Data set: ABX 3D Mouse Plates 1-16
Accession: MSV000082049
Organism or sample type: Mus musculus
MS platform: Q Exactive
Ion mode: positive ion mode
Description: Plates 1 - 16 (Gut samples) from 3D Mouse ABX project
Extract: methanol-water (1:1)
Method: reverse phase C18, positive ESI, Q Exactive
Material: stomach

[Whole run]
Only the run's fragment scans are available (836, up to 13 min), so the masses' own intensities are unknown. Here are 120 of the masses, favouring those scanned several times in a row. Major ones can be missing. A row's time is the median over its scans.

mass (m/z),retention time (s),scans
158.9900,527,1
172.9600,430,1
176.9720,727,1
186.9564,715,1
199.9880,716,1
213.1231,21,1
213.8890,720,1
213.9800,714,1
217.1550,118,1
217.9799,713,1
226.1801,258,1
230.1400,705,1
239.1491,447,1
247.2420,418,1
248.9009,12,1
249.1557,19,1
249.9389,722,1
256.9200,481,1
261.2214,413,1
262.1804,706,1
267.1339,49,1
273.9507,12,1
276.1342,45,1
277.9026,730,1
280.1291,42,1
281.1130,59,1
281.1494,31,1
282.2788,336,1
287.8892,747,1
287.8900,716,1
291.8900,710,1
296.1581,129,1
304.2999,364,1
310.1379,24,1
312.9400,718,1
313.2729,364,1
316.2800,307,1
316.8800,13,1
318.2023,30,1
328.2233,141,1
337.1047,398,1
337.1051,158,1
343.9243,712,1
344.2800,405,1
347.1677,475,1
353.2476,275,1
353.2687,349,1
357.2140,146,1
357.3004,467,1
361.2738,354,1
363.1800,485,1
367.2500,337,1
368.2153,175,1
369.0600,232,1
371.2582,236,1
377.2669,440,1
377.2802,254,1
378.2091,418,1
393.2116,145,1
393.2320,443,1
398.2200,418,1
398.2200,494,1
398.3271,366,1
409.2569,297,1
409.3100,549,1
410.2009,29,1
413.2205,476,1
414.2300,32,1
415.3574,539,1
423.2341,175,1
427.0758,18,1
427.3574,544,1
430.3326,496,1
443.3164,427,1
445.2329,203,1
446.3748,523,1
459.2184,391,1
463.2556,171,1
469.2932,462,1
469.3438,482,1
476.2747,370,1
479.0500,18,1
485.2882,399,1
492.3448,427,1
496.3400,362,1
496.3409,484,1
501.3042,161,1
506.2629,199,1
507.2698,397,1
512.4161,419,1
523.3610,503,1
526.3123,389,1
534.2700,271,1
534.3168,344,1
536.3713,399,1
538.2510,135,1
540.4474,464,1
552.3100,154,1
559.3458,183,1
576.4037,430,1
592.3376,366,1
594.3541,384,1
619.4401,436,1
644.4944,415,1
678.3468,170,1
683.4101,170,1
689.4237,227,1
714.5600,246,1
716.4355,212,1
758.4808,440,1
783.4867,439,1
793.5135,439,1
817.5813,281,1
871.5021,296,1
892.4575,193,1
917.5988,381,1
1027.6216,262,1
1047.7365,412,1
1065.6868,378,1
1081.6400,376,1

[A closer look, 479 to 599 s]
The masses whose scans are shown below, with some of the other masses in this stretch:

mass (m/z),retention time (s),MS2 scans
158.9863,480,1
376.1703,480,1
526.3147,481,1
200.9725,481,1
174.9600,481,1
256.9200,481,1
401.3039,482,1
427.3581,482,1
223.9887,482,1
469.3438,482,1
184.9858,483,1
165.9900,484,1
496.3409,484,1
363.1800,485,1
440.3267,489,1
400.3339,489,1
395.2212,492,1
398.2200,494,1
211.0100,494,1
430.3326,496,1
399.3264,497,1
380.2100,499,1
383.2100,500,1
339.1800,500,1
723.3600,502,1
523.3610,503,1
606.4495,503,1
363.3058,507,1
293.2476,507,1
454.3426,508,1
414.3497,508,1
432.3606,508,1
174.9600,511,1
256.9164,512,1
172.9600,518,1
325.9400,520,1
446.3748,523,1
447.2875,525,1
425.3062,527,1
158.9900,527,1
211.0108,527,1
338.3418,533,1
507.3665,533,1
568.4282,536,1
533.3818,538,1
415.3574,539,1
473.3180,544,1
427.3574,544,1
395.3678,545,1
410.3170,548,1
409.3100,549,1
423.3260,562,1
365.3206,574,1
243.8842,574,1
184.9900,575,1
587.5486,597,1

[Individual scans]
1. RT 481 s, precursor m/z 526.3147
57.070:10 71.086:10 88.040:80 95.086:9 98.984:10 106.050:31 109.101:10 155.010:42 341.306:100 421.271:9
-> Tentatively the lipid LPS 18:0 (C24H48NO9P, [M+H]+). Confidence 0.67.
Assigned peaks:
- 421.271 C21H42O6P+
- 341.306 C21H41O3+
- 155.010 C3H8O5P+
- 109.101 C8H13+
- 106.050 C3H8NO3+
- 98.984 H4O4P+
- 95.086 C7H11+
- 88.040 C3H6NO2+
- 71.086 C5H11+
- 57.070 C4H9+

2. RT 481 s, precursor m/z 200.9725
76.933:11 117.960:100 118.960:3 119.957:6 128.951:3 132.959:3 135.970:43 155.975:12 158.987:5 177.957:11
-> Reads as inorganic or metal-containing ion. Confidence 0.80.

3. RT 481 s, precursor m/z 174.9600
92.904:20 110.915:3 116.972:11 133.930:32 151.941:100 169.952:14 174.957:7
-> Reads as inorganic or metal-containing ion. Confidence 0.80.

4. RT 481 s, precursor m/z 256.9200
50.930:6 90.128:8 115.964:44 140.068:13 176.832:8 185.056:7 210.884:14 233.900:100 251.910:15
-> Reads as inorganic or metal-containing ion. Confidence 0.80.

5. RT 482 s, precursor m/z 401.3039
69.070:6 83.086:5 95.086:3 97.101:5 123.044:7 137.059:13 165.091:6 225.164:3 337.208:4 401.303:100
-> Fragments with one fitting formula: 123.044 C7H7O2+, 97.101 C7H13+, 95.086 C7H11+, 83.086 C6H11+, 69.070 C5H9+.

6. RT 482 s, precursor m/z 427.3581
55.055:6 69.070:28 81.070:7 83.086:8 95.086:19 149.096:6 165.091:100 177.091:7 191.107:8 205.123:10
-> C29H47O2+; most likely C29H46O2 as [M+H]+. No structure assigned. Confidence 0.83. Likely class: Prenol lipids.
Assigned peaks:
- 205.123 C13H17O2+
- 191.107 C12H15O2+
- 177.091 C11H13O2+
- 165.091 C10H13O2+
- 149.096 C10H13O+
- 95.086 C7H11+
- 83.086 C6H11+
- 81.070 C6H9+
- 69.070 C5H9+
- 55.055 C4H7+
Candidates for C29H46O2 [M+H]+, with the chance of each:
- CC(C)=CCCC(C)=CCCC(C)CCCC1(C)CCc2c(C)c(O)c(C)c(C)c2O1 (0.49)
- not listed (0.51)

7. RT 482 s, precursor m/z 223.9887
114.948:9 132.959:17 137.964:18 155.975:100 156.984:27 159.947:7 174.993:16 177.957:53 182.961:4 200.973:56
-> Reads as inorganic or metal-containing ion. Confidence 0.80.

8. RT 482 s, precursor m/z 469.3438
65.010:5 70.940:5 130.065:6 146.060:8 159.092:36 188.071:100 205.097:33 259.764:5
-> C29H45N2O3+; most likely C29H44N2O3 as [M+H]+. No structure assigned. Confidence 0.98. Likely class: Carboxylic acids and derivatives.
Assigned peaks:
- 205.097 C11H13N2O2+
- 188.071 C11H10NO2+
- 159.092 C10H11N2+
- 146.060 C9H8NO+
- 130.065 C9H8N+

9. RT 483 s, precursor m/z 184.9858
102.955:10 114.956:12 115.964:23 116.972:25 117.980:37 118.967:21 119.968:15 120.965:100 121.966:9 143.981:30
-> Reads as inorganic or metal-containing ion. A better scan would help confirm this. Confidence 0.78.

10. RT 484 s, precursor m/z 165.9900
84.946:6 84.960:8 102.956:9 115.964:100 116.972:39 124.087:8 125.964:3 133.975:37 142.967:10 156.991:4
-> Reads as inorganic or metal-containing ion. Confidence 0.80.

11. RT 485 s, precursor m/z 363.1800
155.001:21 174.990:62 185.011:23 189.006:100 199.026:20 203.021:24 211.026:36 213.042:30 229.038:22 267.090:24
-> Reads as metal adduct ion. Confidence 0.86.

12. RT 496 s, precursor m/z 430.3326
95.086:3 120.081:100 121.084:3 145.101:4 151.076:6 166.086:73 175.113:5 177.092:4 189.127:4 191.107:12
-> C27H44NO3+; most likely C27H43NO3 as [M+H]+. No structure assigned. Confidence 0.96. Likely class: Carboxylic acids and derivatives.
Assigned peaks:
- 191.107 C12H15O2+
- 177.092 C11H13O2+
- 166.086 C9H12NO2+
- 151.076 C9H11O2+
- 120.081 C8H10N+

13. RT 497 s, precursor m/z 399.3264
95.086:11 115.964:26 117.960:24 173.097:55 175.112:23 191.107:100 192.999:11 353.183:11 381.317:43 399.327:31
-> C27H43O2+; most likely C27H42O2 as [M+H]+. No structure assigned. Confidence 0.70. Likely class: Steroids and steroid derivatives.
Assigned peaks:
- 399.327 C27H43O2+ precursor
- 381.317 C27H41O+ loss of H2O
- 191.107 C12H15O2+
- 175.112 C12H15O+
- 173.097 C12H13O+
- 95.086 C7H11+
Candidates for C27H42O2 [M+H]+, with the chance of each:
- CC1=C(C=CC2=CCCC3(C)C2CCC3C(C)CCCC(C)C)CC(O)CC1=O (0.15)
- 7-Oxo-cholestenone, CC(C)CCCC(C)C1CCC2C3C(=O)C=C4CC(=O)CCC4(C)C3CCC12C (0.06)
- CC(C)CCCC(C)C1CCC2C3C=CC4=CC(=O)CC(O)C4(C)C3CCC12C (0.04)
- not listed (0.75)

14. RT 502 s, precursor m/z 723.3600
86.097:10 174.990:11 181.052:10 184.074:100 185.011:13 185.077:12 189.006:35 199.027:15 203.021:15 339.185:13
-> Fragments with one fitting formula: 86.097 C5H12N+.

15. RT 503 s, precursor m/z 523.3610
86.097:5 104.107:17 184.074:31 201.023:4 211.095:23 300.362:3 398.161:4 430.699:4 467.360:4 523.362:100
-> Fragments with one fitting formula: 104.107 C5H14NO+, 86.097 C5H12N+.

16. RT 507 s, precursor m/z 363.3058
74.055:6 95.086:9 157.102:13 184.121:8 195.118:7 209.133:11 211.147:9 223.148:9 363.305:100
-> Composition C27H39+; not identified further. Confidence 0.98.
Assigned peaks:
- 363.305 C27H39+ precursor
- 223.148 C17H19+
- 209.133 C16H17+
- 195.118 C15H15+
- 157.102 C12H13+
- 95.086 C7H11+

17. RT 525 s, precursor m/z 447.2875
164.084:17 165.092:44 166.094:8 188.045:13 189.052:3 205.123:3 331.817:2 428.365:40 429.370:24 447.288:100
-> C28H40NaO3+; most likely C28H40O3 as [M+Na]+. No structure assigned. A better scan would help confirm this. Confidence 0.86.
Assigned peaks:
- 447.288 C28H40NaO3+ precursor
- 205.123 C13H17O2+
- 189.052 C9H10NaO3+
- 188.045 C9H9NaO3+•
- 165.092 C10H13O2+
- 164.084 C10H12O2+•

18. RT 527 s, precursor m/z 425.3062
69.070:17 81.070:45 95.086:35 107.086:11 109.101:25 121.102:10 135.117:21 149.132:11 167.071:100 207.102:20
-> Elutes with scan 17, and together they fit one molecule, C28H40O3, as [M+Na]+ there and [M+H]+ here. So this ion is probably C28H41O3+.
Assigned peaks:
- 207.102 C12H15O3+
- 167.071 C9H11O3+
- 149.132 C11H17+
- 135.117 C10H15+
- 121.102 C9H13+
- 109.101 C8H13+
- 107.086 C8H11+
- 95.086 C7H11+
- 81.070 C6H9+
- 69.070 C5H9+

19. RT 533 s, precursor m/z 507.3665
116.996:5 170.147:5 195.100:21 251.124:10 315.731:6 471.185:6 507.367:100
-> Ion formula probably C28H52NaO6+.

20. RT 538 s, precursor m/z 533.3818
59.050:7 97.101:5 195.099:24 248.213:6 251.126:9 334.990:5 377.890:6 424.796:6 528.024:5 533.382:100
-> Fragments with one fitting formula: 97.101 C7H13+, 59.050 C3H7O+. Tentative formulas, best first: C30H54NaO6+, score 0.10.

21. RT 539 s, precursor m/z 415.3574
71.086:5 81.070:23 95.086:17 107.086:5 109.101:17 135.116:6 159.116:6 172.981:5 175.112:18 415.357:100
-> Composition C28H47O2+; not identified further. Confidence 1.00. Likely class: Steroids and steroid derivatives.
Assigned peaks:
- 415.357 C28H47O2+ precursor
- 175.112 C12H15O+
- 159.116 C12H15+
- 135.116 C10H15+
- 109.101 C8H13+
- 107.086 C8H11+
- 95.086 C7H11+
- 81.070 C6H9+
- 71.086 C5H11+

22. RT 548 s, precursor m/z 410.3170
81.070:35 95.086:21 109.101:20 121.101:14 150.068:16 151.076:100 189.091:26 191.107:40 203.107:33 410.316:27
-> Level 4: C28H42O2+.
Assigned peaks:
- 410.316 C28H42O2+ precursor
- 203.107 C13H15O2+
- 191.107 C12H15O2+
- 189.091 C12H13O2+
- 151.076 C9H11O2+
- 150.068 C9H10O2+•
- 121.101 C9H13+
- 109.101 C8H13+
- 95.086 C7H11+
- 81.070 C6H9+

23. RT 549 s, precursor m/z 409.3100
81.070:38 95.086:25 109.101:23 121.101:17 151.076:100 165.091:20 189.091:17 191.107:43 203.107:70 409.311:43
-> Composition C28H41O2+; not identified further. Confidence 0.99. Likely class: Prenol lipids.
Assigned peaks:
- 409.311 C28H41O2+ precursor
- 203.107 C13H15O2+
- 191.107 C12H15O2+
- 189.091 C12H13O2+
- 165.091 C10H13O2+
- 151.076 C9H11O2+
- 121.101 C9H13+
- 109.101 C8H13+
- 95.086 C7H11+
- 81.070 C6H9+
Candidates for C28H42O3 [M+H-H2O]+, with the chance of each:
- 13'-Hydroxy-gamma-tocotrienol, CC(=CCCC(C)=CCCC(C)=CCCC1(C)CCc2cc(O)c(C)c(C)c2O1)CO (0.11)
- not listed (0.89)

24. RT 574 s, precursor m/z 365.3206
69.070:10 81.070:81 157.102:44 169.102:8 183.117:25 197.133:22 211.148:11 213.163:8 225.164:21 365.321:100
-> C27H41+; most likely C27H44O2 as [M+H-2H2O]+. No structure assigned. Confidence 0.79. Likely class: Steroids and steroid derivatives.
Assigned peaks:
- 365.321 C27H41+ precursor
- 225.164 C17H21+
- 213.163 C16H21+
- 211.148 C16H19+
- 197.133 C15H17+
- 183.117 C14H15+
- 169.102 C13H13+
- 157.102 C12H13+
- 81.070 C6H9+
- 69.070 C5H9+

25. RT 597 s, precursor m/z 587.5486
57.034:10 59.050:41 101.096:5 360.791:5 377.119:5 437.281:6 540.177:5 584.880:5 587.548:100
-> [M+Na]+ of C36H72N2O2; a weak lead is N-[2-(hexadecanoylamino)ethyl]octadecanamide, CCCCCCCCCCCCCCCCCC(=O)NCCNC(=O)CCCCCCCCCCCCCCC or something close to it. Another ion of the same compound would help confirm this. Confidence 0.68.
Assigned peaks:
- 587.548 C36H72N2NaO2+ precursor
- 101.096 C6H13O+
- 59.050 C3H7O+
- 57.034 C3H5O+

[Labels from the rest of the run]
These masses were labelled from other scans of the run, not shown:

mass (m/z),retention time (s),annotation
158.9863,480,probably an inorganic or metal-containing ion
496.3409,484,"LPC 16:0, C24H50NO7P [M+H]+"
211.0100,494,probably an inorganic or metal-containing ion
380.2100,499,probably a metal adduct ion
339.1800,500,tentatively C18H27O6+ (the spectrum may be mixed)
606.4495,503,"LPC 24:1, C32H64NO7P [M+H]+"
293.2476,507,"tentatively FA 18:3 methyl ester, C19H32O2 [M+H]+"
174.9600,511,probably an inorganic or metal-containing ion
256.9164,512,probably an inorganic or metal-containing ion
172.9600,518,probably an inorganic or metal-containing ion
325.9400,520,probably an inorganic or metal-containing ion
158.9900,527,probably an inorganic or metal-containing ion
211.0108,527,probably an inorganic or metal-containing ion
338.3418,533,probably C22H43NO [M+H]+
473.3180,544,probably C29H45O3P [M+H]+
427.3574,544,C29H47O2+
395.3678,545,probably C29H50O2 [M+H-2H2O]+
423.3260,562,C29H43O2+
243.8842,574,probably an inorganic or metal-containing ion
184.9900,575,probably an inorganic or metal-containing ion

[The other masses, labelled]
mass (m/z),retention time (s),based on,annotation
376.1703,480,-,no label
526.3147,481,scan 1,"tentatively LPS 18:0, C24H48NO9P [M+H]+"
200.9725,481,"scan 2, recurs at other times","probably an inorganic or metal-containing ion (perhaps background, or a peak's tail)"
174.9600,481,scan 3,probably an inorganic or metal-containing ion
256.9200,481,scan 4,probably an inorganic or metal-containing ion
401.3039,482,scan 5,no label
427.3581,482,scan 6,probably C29H46O2 [M+H]+
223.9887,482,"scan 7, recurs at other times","probably an inorganic or metal-containing ion (perhaps background, or a peak's tail)"
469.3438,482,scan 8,probably C29H44N2O3 [M+H]+
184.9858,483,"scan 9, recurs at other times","probably an inorganic or metal-containing ion (perhaps background, or a peak's tail)"
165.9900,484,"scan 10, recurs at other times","probably an inorganic or metal-containing ion (perhaps background, or a peak's tail)"
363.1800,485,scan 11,probably a metal adduct ion
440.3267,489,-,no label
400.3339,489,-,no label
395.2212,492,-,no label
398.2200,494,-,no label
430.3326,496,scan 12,probably C27H43NO3 [M+H]+
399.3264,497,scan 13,probably C27H42O2 [M+H]+
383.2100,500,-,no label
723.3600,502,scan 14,no label
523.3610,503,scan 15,no label
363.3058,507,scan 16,C27H39+
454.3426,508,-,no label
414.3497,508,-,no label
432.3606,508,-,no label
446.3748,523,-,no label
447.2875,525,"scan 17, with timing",probably [M+Na]+ of the molecule that gives 425.3062 (C28H40O3)
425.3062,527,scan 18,probably C28H40O3 [M+H]+
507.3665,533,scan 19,tentatively C28H52NaO6+
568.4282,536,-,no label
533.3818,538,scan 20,no label
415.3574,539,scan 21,C28H47O2+
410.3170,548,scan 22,C28H42O2+
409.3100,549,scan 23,C28H41O2+
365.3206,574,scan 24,probably C27H44O2 [M+H-2H2O]+
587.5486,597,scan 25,"tentatively N-[2-(hexadecanoylamino)ethyl]octadecanamide or an isomer, C36H72N2O2 [M+Na]+, usually a lab contaminant"

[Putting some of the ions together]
- At 527 s, 2 masses probably come from one molecule, C28H40O3: 425.3062 [M+H]+ and 447.2875 [M+Na]+.